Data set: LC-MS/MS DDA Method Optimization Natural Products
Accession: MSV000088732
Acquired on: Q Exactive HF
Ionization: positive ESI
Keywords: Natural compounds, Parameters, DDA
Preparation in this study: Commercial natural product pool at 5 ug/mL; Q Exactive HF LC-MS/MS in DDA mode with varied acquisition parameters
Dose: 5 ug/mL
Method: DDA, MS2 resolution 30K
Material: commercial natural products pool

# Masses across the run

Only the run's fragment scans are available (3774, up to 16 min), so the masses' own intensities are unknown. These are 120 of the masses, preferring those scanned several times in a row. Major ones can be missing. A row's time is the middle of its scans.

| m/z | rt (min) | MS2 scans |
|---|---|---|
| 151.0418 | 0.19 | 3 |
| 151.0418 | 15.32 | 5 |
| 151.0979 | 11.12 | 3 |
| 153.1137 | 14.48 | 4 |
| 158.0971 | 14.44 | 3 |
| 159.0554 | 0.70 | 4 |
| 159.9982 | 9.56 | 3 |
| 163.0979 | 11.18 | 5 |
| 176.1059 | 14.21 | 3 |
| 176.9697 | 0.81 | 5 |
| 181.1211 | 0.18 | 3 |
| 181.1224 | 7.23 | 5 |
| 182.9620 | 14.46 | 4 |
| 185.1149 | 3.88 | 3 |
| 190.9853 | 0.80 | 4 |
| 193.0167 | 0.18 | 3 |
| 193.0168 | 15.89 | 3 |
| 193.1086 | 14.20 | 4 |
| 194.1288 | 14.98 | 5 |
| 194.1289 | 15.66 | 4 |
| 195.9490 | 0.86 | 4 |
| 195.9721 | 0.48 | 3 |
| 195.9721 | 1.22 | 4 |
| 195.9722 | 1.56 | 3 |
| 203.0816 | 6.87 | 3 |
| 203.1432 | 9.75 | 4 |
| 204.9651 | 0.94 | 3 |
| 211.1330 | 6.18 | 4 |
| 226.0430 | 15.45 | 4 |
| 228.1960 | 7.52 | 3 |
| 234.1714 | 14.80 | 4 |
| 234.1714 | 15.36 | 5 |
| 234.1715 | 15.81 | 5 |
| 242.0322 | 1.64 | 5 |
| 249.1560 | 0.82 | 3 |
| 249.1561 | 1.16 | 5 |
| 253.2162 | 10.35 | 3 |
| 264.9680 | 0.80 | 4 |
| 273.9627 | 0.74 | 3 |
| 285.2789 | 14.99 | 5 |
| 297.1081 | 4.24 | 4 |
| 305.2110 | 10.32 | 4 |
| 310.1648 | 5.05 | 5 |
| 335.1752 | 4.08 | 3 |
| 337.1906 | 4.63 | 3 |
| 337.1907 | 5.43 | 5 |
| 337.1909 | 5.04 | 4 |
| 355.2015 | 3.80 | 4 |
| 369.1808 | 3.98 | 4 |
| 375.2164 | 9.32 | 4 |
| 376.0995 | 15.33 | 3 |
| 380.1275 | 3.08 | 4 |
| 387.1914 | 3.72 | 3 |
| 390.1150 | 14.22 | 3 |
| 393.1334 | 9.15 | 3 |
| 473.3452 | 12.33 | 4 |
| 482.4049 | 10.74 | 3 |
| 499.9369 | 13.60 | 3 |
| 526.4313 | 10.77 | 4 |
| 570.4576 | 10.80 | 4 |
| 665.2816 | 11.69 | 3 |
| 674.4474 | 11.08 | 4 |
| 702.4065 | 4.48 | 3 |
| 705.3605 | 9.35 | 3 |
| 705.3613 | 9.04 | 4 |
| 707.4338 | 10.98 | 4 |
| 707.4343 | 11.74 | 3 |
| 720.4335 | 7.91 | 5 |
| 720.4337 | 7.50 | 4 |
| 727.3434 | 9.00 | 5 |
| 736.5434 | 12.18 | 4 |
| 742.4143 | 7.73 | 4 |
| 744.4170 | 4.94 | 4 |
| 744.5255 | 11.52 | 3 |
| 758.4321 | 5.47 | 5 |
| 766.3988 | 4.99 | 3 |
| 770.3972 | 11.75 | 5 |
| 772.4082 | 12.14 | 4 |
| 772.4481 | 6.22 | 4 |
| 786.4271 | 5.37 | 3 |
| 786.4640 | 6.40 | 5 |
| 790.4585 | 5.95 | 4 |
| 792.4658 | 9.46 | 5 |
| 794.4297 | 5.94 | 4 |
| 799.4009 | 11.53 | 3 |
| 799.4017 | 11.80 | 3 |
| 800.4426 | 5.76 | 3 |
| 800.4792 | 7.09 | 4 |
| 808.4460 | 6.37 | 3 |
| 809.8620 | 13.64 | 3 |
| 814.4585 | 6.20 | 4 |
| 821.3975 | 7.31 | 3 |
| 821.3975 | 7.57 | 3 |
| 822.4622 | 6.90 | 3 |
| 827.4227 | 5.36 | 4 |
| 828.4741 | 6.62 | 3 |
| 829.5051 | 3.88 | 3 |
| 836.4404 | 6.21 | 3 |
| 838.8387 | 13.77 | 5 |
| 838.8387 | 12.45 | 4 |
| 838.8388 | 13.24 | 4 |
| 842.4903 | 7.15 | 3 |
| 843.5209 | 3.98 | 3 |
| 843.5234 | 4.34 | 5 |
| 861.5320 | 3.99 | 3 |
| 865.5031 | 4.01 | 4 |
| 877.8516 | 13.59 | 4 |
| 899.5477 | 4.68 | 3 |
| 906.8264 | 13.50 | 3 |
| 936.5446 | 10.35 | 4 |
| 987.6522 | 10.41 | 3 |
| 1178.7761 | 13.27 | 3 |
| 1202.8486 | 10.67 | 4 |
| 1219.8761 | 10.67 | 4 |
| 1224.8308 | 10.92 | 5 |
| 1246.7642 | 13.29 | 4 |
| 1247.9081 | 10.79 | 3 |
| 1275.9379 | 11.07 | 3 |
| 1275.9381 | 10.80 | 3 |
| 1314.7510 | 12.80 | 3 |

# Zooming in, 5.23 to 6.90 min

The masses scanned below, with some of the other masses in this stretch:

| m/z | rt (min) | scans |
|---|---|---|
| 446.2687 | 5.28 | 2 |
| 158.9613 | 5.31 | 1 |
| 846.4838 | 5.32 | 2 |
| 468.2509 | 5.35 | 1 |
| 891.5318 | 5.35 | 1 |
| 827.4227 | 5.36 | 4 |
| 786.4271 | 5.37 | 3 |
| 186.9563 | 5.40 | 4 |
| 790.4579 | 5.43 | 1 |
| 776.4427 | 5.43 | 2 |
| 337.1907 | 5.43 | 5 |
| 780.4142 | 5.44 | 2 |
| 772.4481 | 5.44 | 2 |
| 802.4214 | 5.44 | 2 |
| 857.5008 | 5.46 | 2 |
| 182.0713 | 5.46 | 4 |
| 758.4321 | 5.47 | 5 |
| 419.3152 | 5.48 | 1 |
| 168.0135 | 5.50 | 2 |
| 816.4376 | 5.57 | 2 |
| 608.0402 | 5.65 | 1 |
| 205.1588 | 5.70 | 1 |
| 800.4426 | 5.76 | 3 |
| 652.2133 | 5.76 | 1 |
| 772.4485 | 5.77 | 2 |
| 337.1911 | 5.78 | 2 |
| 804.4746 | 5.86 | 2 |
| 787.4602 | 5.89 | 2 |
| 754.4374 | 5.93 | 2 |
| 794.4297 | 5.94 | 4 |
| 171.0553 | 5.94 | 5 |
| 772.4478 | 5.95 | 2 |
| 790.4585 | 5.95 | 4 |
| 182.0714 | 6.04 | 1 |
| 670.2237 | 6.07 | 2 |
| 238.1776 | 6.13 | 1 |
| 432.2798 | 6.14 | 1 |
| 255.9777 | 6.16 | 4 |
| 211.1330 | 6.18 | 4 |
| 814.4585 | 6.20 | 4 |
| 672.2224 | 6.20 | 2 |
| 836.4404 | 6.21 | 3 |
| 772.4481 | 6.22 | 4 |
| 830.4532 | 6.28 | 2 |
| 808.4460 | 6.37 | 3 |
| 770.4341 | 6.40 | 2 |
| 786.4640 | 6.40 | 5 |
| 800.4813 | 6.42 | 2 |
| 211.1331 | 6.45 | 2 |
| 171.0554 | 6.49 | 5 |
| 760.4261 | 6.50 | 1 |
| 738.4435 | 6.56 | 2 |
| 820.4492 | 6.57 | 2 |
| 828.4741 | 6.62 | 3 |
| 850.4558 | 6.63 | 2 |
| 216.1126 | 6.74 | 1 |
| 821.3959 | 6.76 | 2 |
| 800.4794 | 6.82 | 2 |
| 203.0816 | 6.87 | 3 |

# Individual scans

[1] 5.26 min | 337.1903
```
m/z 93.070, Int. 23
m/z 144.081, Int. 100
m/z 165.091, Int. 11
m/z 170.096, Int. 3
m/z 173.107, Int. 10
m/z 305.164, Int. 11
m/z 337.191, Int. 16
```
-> Putatively Catharanthine (C21H24N2O2, [M+H]+): CCC1=CC2CN3CCc4c([nH]c5ccccc45)C(C(=O)OC)(C2)C13.
Peak assignments:
93.070: C7H9+
144.081: C10H10N+
165.091: C10H13O2+
173.107: C11H13N2+
305.164: C20H21N2O+ (CH4O lost)
337.191: C21H25N2O2+ precursor

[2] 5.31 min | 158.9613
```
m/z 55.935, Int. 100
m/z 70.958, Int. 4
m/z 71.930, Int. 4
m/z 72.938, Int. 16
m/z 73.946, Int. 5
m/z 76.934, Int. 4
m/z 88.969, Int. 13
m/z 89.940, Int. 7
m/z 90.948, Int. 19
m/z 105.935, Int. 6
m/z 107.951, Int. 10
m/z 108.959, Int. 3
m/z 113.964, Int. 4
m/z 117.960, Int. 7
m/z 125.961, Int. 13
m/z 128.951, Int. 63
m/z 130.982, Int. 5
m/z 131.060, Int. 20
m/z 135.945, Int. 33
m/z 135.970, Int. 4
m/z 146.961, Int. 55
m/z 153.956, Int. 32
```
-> Likely salt cluster ion. Confidence 0.80.

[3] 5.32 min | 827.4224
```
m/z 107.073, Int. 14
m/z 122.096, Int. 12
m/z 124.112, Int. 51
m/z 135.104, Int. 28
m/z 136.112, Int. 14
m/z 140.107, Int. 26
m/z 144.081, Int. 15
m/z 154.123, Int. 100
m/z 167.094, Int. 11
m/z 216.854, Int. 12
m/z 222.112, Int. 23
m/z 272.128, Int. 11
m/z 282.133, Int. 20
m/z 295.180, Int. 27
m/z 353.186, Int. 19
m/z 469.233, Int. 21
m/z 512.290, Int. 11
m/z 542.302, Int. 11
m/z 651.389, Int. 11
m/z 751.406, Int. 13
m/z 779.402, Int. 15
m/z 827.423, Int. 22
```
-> C46H59N4O10+; most likely C46H58N4O10 as [M+H]+. No structure assigned. Confidence 0.86.
Peak assignments:
107.073: C7H9N+•
122.096: C8H12N+
124.112: C8H14N+
135.104: C9H13N+•
136.112: C9H14N+
140.107: C8H14NO+
144.081: C10H10N+
154.123: C9H16NO+
167.094: C9H13NO2+•
222.112: C12H16NO3+
272.128: C16H18NO3+
282.133: C14H20NO5+
295.180: C19H23N2O+
353.186: C21H25N2O3+
469.233: C26H33N2O6+
512.290: C32H38N3O3+
542.302: C33H40N3O4+
751.406: C44H55N4O7+ (C2H4O3 lost)
779.402: C45H55N4O8+ (CH4O2 lost)
827.423: C46H59N4O10+ precursor
Candidates for C46H58N4O10 [M+H]+, with the chance of each:
CCC1(O)CC2CN(CCc3c([nH]c4ccccc34)C(C(=O)OC)(c3cc4c(cc3OC)N(C)C3C(O)(C(=O)OC)C(OC(C)=O)C5(CC)C=CC[N+]6([O-])CCC43C56)C2)C1 (0.10)
CCC1(O)CC2CC(C(=O)OC)(c3cc4c(cc3OC)N(C)C3C(O)(C(=O)OC)C(OC(C)=O)C5(CC)C=CCN6CCC43C65)c3[nH]c4ccccc4c3CC[N+]([O-])(C2)C1 (0.07)
CCC1(O)CC2CN(CCc3c([nH]c4ccccc34)C(C(=O)OC)(c3cc4c(cc3OC)N(C)C3C(O)(C(=O)OC)C(OC(=O)CO)C5(CC)C=CCN6CCC43C65)C2)C1 (0.07)
not listed (0.76)

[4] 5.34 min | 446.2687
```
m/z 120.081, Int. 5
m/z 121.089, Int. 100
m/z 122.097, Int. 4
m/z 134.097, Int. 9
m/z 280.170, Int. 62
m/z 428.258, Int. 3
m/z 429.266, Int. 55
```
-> [M+H]+ of C29H35NO3; a weak lead is CN(C)c1ccc(C2CC3(C)C(CCC3(O)C#CCO)C3CCC4=CC(=O)CCC4=C23)cc1 or something close to it. Confidence 0.50.
Peak assignments:
120.081: C8H10N+
121.089: C8H11N+•
134.097: C9H12N+
280.170: C19H22NO+
429.266: C29H35NO2+•
Candidates for C29H35NO3 [M+H]+, with the chance of each:
CN(C)c1ccc(C2CC3(C)C(CCC3(O)C#CCO)C3CCC4=CC(=O)CCC4=C23)cc1 (0.16)
CC#CC1(O)CCC2C3CCC4=CC(=O)CCC4=C3C(c3ccc([N+](C)(C)[O-])cc3)CC21C (0.13)
CC#CC1(O)CCC2C3CCC4=CC(=O)CCC4=C3C(c3ccc(N(C)C)cc3)OCC21C (0.05)
CC#CC1(O)OCCC2C3CCC4=CC(=O)CCC4=C3C(c3ccc(N(C)C)cc3)CC21C (0.03)
CN(C)c1ccc(C2CC3(C)C(CCC34CCC(=O)O4)C3CCC4=CC(=O)CCC4=C23)cc1 (0.03)
not listed (0.60)

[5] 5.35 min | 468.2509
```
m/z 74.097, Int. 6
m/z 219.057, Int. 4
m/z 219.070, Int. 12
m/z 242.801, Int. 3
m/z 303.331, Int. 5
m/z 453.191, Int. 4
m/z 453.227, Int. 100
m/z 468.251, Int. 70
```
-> Elutes with scan 4, and together they fit one molecule, C29H35NO3, as [M+H]+ there and [M+Na]+ here. That would make the ion C29H35NNaO3+.
Peak assignments:
74.097: C4H12N+
453.227: C28H32NNaO3+•
468.251: C29H35NNaO3+ precursor

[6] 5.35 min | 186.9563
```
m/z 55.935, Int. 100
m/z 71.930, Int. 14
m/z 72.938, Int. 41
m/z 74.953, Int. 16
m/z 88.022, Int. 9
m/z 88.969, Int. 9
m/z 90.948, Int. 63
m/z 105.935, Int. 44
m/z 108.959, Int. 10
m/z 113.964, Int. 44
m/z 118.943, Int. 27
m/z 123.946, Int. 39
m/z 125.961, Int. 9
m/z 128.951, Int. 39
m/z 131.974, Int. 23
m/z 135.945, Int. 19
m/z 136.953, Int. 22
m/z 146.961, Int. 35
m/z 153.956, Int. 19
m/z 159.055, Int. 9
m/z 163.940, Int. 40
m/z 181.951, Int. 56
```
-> Likely inorganic or metal-containing ion. Confidence 0.80.

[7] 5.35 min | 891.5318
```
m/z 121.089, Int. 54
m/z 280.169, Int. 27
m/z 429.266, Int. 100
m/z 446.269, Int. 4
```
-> Tentative composition C58H71N2O6+. This ion alone may not settle the call. Confidence 0.64.
Peak assignments:
121.089: C8H11N+•
280.169: C19H22NO+
429.266: C29H35NO2+•
446.269: C29H36NO3+

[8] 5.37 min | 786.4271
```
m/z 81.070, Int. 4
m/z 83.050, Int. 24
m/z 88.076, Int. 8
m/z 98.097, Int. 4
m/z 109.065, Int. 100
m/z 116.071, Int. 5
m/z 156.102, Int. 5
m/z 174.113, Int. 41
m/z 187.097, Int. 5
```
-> C39H64NO15+; most likely C39H63NO15 as [M+H]+. No structure assigned. Confidence 1.00.
Peak assignments:
81.070: C6H9+
83.050: C5H7O+
88.076: C4H10NO+
109.065: C7H9O+
116.071: C5H10NO2+
156.102: C8H14NO2+
174.113: C8H16NO3+
187.097: C9H15O4+

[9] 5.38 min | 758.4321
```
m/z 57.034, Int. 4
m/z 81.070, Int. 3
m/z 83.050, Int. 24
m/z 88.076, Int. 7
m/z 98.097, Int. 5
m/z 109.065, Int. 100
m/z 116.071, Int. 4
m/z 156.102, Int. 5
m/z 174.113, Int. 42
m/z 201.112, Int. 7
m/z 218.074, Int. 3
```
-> Tentatively Leucomycin A7, CCC(=O)OC1C(C)OC(OC2C(C)OC(OC3C(CC=O)CC(C)C(O)C=CC=CCC(C)OC(=O)CC(O)C3OC)C(O)C2N(C)C)CC1(C)O (C38H63NO14, [M+H]+). Confidence 0.69.
Peak assignments:
83.050: C5H7O+
88.076: C4H10NO+
98.097: C6H12N+
109.065: C7H9O+
116.071: C5H10NO2+
156.102: C8H14NO2+
174.113: C8H16NO3+
201.112: C10H17O4+
Candidates for C38H63NO14 [M+H]+, with the chance of each:
Leucomycin A7, CCC(=O)OC1C(C)OC(OC2C(C)OC(OC3C(CC=O)CC(C)C(O)C=CC=CCC(C)OC(=O)CC(O)C3OC)C(O)C2N(C)C)CC1(C)O (0.69)
not listed (0.31)

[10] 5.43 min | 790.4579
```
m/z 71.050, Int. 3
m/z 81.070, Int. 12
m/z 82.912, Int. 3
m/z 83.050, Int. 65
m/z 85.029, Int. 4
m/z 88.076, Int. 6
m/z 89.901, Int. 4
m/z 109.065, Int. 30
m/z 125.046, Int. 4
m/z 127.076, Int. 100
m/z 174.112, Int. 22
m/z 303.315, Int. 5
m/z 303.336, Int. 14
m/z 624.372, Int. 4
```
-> C39H68NO15+; most likely C39H67NO15 as [M+H]+. No structure assigned. Confidence 0.84.
Peak assignments:
81.070: C6H9+
83.050: C5H7O+
88.076: C4H10NO+
109.065: C7H9O+
127.076: C7H11O2+
174.112: C8H16NO3+

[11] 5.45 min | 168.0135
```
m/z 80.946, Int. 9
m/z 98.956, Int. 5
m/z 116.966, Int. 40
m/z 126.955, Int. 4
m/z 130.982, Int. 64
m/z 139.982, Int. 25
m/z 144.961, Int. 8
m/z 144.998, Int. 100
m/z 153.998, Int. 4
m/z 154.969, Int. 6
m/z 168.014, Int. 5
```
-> Likely inorganic or metal-containing ion. Confidence 0.80.

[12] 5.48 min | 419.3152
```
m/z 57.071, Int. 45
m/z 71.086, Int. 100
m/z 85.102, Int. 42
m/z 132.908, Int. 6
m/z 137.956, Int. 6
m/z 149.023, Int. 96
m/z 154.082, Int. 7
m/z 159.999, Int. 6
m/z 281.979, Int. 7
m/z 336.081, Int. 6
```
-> C26H43O4+; most likely C26H42O4 as [M+H]+. No structure assigned. Confidence 0.97.
Peak assignments:
57.071: C4H9+
71.086: C5H11+
85.102: C6H13+
149.023: C8H5O3+

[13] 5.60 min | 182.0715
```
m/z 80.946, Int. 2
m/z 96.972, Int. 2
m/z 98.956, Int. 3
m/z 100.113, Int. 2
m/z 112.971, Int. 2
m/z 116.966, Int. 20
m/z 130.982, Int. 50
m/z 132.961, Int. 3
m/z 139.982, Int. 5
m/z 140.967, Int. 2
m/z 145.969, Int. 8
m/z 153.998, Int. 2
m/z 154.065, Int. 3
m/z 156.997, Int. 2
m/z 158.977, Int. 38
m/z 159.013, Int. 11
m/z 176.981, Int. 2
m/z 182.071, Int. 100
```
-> Likely inorganic or metal-containing ion. Confidence 0.80.

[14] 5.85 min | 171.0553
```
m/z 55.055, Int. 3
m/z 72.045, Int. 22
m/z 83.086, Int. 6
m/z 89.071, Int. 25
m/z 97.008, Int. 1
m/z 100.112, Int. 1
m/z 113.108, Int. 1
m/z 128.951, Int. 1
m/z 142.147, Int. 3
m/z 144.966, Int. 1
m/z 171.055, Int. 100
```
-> Tentative composition C10H7N2O+. May be an in-source fragment.

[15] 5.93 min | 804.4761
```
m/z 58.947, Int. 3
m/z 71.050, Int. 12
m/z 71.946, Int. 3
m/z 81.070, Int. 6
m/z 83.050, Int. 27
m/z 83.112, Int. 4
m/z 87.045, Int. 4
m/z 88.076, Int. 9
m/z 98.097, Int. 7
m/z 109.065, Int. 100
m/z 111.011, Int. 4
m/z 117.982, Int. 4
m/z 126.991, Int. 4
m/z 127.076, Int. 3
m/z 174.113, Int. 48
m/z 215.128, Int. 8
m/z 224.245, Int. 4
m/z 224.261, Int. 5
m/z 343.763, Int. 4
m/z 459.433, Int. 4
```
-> C40H70NO15+; most likely C40H69NO15 as [M+H]+. No structure assigned. Confidence 0.87.
Peak assignments:
71.050: C4H7O+
81.070: C6H9+
83.050: C5H7O+
88.076: C4H10NO+
98.097: C6H12N+
109.065: C7H9O+
174.113: C8H16NO3+
215.128: C11H19O4+

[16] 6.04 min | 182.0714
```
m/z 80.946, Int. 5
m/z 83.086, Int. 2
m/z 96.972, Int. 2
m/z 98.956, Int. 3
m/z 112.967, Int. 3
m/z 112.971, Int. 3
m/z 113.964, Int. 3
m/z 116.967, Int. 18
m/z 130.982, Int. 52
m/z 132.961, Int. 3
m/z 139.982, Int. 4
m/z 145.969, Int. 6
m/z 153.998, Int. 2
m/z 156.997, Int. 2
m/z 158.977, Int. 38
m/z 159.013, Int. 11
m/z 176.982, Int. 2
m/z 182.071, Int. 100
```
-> Likely inorganic or metal-containing ion. Confidence 0.80.

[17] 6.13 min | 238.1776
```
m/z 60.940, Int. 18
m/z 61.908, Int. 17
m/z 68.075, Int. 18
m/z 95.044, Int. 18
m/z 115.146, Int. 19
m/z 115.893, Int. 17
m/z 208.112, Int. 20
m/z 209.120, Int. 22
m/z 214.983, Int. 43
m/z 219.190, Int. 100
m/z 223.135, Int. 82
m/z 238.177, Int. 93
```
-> Ion formula C12H25NNaO2+; adduct and structure open. This ion alone may not settle the call.

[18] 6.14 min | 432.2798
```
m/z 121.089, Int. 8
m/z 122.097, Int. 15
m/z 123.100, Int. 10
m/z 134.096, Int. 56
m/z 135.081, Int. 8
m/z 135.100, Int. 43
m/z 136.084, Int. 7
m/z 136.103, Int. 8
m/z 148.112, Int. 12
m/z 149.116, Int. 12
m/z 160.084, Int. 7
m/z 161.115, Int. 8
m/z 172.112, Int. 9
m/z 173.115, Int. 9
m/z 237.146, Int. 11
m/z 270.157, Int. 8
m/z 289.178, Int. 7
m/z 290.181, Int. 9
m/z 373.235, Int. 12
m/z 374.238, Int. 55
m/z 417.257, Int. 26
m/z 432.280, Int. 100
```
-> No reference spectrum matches. No confident formula. Low-mass fragments fit 172.112 C12H14N+, 148.112 C10H14N+, 135.081 C9H11O+, 134.096 C9H12N+, 122.097 C8H12N+.

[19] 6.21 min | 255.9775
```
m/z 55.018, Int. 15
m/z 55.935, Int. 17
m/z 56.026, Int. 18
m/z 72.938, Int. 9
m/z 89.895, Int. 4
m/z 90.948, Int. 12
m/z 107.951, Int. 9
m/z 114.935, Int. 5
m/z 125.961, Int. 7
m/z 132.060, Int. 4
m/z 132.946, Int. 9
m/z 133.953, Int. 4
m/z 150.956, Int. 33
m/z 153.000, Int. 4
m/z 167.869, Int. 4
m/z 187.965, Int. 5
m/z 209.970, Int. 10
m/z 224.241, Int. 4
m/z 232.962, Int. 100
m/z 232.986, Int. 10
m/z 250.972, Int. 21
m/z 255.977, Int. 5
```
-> Likely inorganic or metal-containing ion. Confidence 0.80.

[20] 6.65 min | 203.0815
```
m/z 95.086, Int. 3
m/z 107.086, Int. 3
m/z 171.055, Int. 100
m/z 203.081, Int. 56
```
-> C11H11N2O2+; most likely C11H10N2O2 as [M+H]+. No structure assigned. A better scan would help confirm this. Confidence 0.72.
Peak assignments:
171.055: C10H7N2O+ (CH4O lost)
203.081: C11H11N2O2+ precursor

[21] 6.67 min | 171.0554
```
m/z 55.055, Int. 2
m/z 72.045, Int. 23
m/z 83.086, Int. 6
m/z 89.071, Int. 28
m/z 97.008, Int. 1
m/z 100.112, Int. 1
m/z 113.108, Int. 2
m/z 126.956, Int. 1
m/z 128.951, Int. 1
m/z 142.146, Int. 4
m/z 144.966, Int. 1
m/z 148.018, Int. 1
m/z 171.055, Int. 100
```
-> Ion formula C10H7N2O+; adduct and structure open. May be an in-source fragment.

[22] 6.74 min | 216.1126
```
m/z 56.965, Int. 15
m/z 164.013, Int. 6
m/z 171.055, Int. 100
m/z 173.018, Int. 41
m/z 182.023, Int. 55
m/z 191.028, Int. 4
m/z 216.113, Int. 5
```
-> Ion formula C12H14N3O+; adduct and structure open. A better scan would help confirm this. Much of the strong signal is not assigned to this ion.

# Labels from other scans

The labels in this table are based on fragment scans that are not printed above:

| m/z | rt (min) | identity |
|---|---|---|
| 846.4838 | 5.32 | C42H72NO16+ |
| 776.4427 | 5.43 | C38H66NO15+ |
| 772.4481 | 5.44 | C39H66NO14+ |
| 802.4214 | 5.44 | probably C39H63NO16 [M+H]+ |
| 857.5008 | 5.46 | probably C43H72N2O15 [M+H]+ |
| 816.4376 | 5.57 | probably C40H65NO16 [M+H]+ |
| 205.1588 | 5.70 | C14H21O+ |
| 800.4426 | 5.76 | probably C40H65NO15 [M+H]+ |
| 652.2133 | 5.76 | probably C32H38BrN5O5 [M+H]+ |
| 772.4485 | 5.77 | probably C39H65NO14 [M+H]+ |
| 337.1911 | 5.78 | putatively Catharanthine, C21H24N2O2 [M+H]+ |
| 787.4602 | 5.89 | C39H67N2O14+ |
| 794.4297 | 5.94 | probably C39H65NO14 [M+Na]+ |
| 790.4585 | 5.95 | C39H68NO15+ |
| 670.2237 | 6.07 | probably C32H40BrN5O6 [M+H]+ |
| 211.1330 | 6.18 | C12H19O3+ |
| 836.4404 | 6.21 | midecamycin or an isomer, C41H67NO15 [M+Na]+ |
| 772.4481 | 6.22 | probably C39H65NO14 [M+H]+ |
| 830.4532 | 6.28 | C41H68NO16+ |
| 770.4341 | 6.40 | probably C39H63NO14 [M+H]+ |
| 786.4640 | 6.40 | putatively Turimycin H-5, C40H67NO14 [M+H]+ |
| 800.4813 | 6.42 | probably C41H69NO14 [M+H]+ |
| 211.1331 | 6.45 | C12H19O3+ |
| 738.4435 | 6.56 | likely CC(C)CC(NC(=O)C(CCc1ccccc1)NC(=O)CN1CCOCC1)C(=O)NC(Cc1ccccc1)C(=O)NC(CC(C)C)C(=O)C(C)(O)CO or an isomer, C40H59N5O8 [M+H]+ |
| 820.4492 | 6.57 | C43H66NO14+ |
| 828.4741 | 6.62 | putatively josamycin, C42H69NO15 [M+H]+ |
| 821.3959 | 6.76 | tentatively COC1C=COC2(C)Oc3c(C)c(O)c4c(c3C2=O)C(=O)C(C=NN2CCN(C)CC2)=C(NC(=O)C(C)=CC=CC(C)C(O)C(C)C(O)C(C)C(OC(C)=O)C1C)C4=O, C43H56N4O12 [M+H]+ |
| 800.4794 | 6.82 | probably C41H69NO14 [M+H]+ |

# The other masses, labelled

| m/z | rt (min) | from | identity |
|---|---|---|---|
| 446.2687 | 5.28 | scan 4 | tentatively CN(C)c1ccc(C2CC3(C)C(CCC3(O)C#CCO)C3CCC4=CC(=O)CCC4=C23)cc1 or an isomer, C29H35NO3 [M+H]+ |
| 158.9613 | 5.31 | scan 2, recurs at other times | probably a salt cluster ion (perhaps background, or a peak's tail) |
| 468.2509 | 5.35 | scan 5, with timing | probably [M+Na]+ of the molecule that gives 446.2687 (C29H35NO3) |
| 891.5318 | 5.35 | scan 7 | tentatively C58H71N2O6+ |
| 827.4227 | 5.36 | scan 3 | probably C46H58N4O10 [M+H]+ |
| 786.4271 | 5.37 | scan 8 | probably C39H63NO15 [M+H]+ |
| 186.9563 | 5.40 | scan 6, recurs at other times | probably an inorganic or metal-containing ion (perhaps background, or a peak's tail) |
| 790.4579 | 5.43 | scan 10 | probably C39H67NO15 [M+H]+ |
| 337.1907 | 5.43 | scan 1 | putatively Catharanthine, C21H24N2O2 [M+H]+ |
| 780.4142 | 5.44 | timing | probably [M+Na]+ of the molecule that gives 758.4321 (tentatively Leucomycin A7) |
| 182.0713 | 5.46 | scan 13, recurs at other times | probably an inorganic or metal-containing ion (perhaps background, or a peak's tail) |
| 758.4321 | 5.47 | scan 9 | tentatively Leucomycin A7, C38H63NO14 [M+H]+ |
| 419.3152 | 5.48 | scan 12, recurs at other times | probably C26H42O4 [M+H]+ (perhaps background, or a peak's tail) |
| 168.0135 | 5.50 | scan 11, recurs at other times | probably an inorganic or metal-containing ion (perhaps background, or a peak's tail) |
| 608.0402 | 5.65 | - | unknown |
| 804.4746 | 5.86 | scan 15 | probably C40H69NO15 [M+H]+ |
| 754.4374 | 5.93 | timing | probably [M+H-H2O]+ of the molecule that gives 794.4297 (C39H65NO14) |
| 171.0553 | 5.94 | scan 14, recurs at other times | tentatively C10H7N2O+ (perhaps background, or a peak's tail) |
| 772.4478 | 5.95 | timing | probably [M+H]+ of the molecule that gives 794.4297 (C39H65NO14) |
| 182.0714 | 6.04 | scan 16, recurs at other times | probably an inorganic or metal-containing ion (perhaps background, or a peak's tail) |
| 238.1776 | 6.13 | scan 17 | probably C12H25NNaO2+ |
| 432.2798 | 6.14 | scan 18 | unknown |
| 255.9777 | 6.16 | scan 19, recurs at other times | probably an inorganic or metal-containing ion (perhaps background, or a peak's tail) |
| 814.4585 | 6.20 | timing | probably [M+H]+ of the molecule that gives 836.4404 (midecamycin or an isomer) |
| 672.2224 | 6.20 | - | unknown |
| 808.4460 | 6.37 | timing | probably [M+Na]+ of the molecule that gives 786.4640 (putatively Turimycin H-5) |
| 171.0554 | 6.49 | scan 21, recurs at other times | probably C10H7N2O+ (perhaps background, or a peak's tail) |
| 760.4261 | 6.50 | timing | probably [M+Na]+ of the molecule that gives 738.4435 (C40H59N5O8) |
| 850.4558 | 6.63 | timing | probably [M+Na]+ of the molecule that gives 828.4741 (putatively josamycin) |
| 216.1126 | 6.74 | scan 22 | probably C12H14N3O+ (the spectrum may be mixed) |
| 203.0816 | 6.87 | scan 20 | probably C11H10N2O2 [M+H]+ |

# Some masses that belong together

- At 5.28 min, 2 masses probably come from one molecule, tentatively CN(C)c1ccc(C2CC3(C)C(CCC3(O)C#CCO)C3CCC4=CC(=O)CCC4=C23)cc1 or an isomer (C29H35NO3): 446.2687 [M+H]+ and 468.2509 [M+Na]+.
- At 5.47 min, 2 masses probably come from one molecule, tentatively Leucomycin A7 (C38H63NO14): 758.4321 [M+H]+ and 780.4142 [M+Na]+.
- At 5.94 min, 3 masses probably come from one molecule, C39H65NO14: 794.4297 [M+Na]+, 772.4478 [M+H]+ and 754.4374 [M+H-H2O]+.
- At 6.21 min, 2 masses probably come from one molecule, midecamycin or an isomer (C41H67NO15): 836.4404 [M+Na]+ and 814.4585 [M+H]+.
- At 6.40 min, 2 masses probably come from one molecule, putatively Turimycin H-5 (C40H67NO14): 786.4640 [M+H]+ and 808.4460 [M+Na]+.
- At 6.56 min, 2 masses probably come from one molecule, likely CC(C)CC(NC(=O)C(CCc1ccccc1)NC(=O)CN1CCOCC1)C(=O)NC(Cc1ccccc1)C(=O)NC(CC(C)C)C(=O)C(C)(O)CO or an isomer (C40H59N5O8): 738.4435 [M+H]+ and 760.4261 [M+Na]+.
- At 6.62 min, 2 masses probably come from one molecule, putatively josamycin (C42H69NO15): 828.4741 [M+H]+ and 850.4558 [M+Na]+.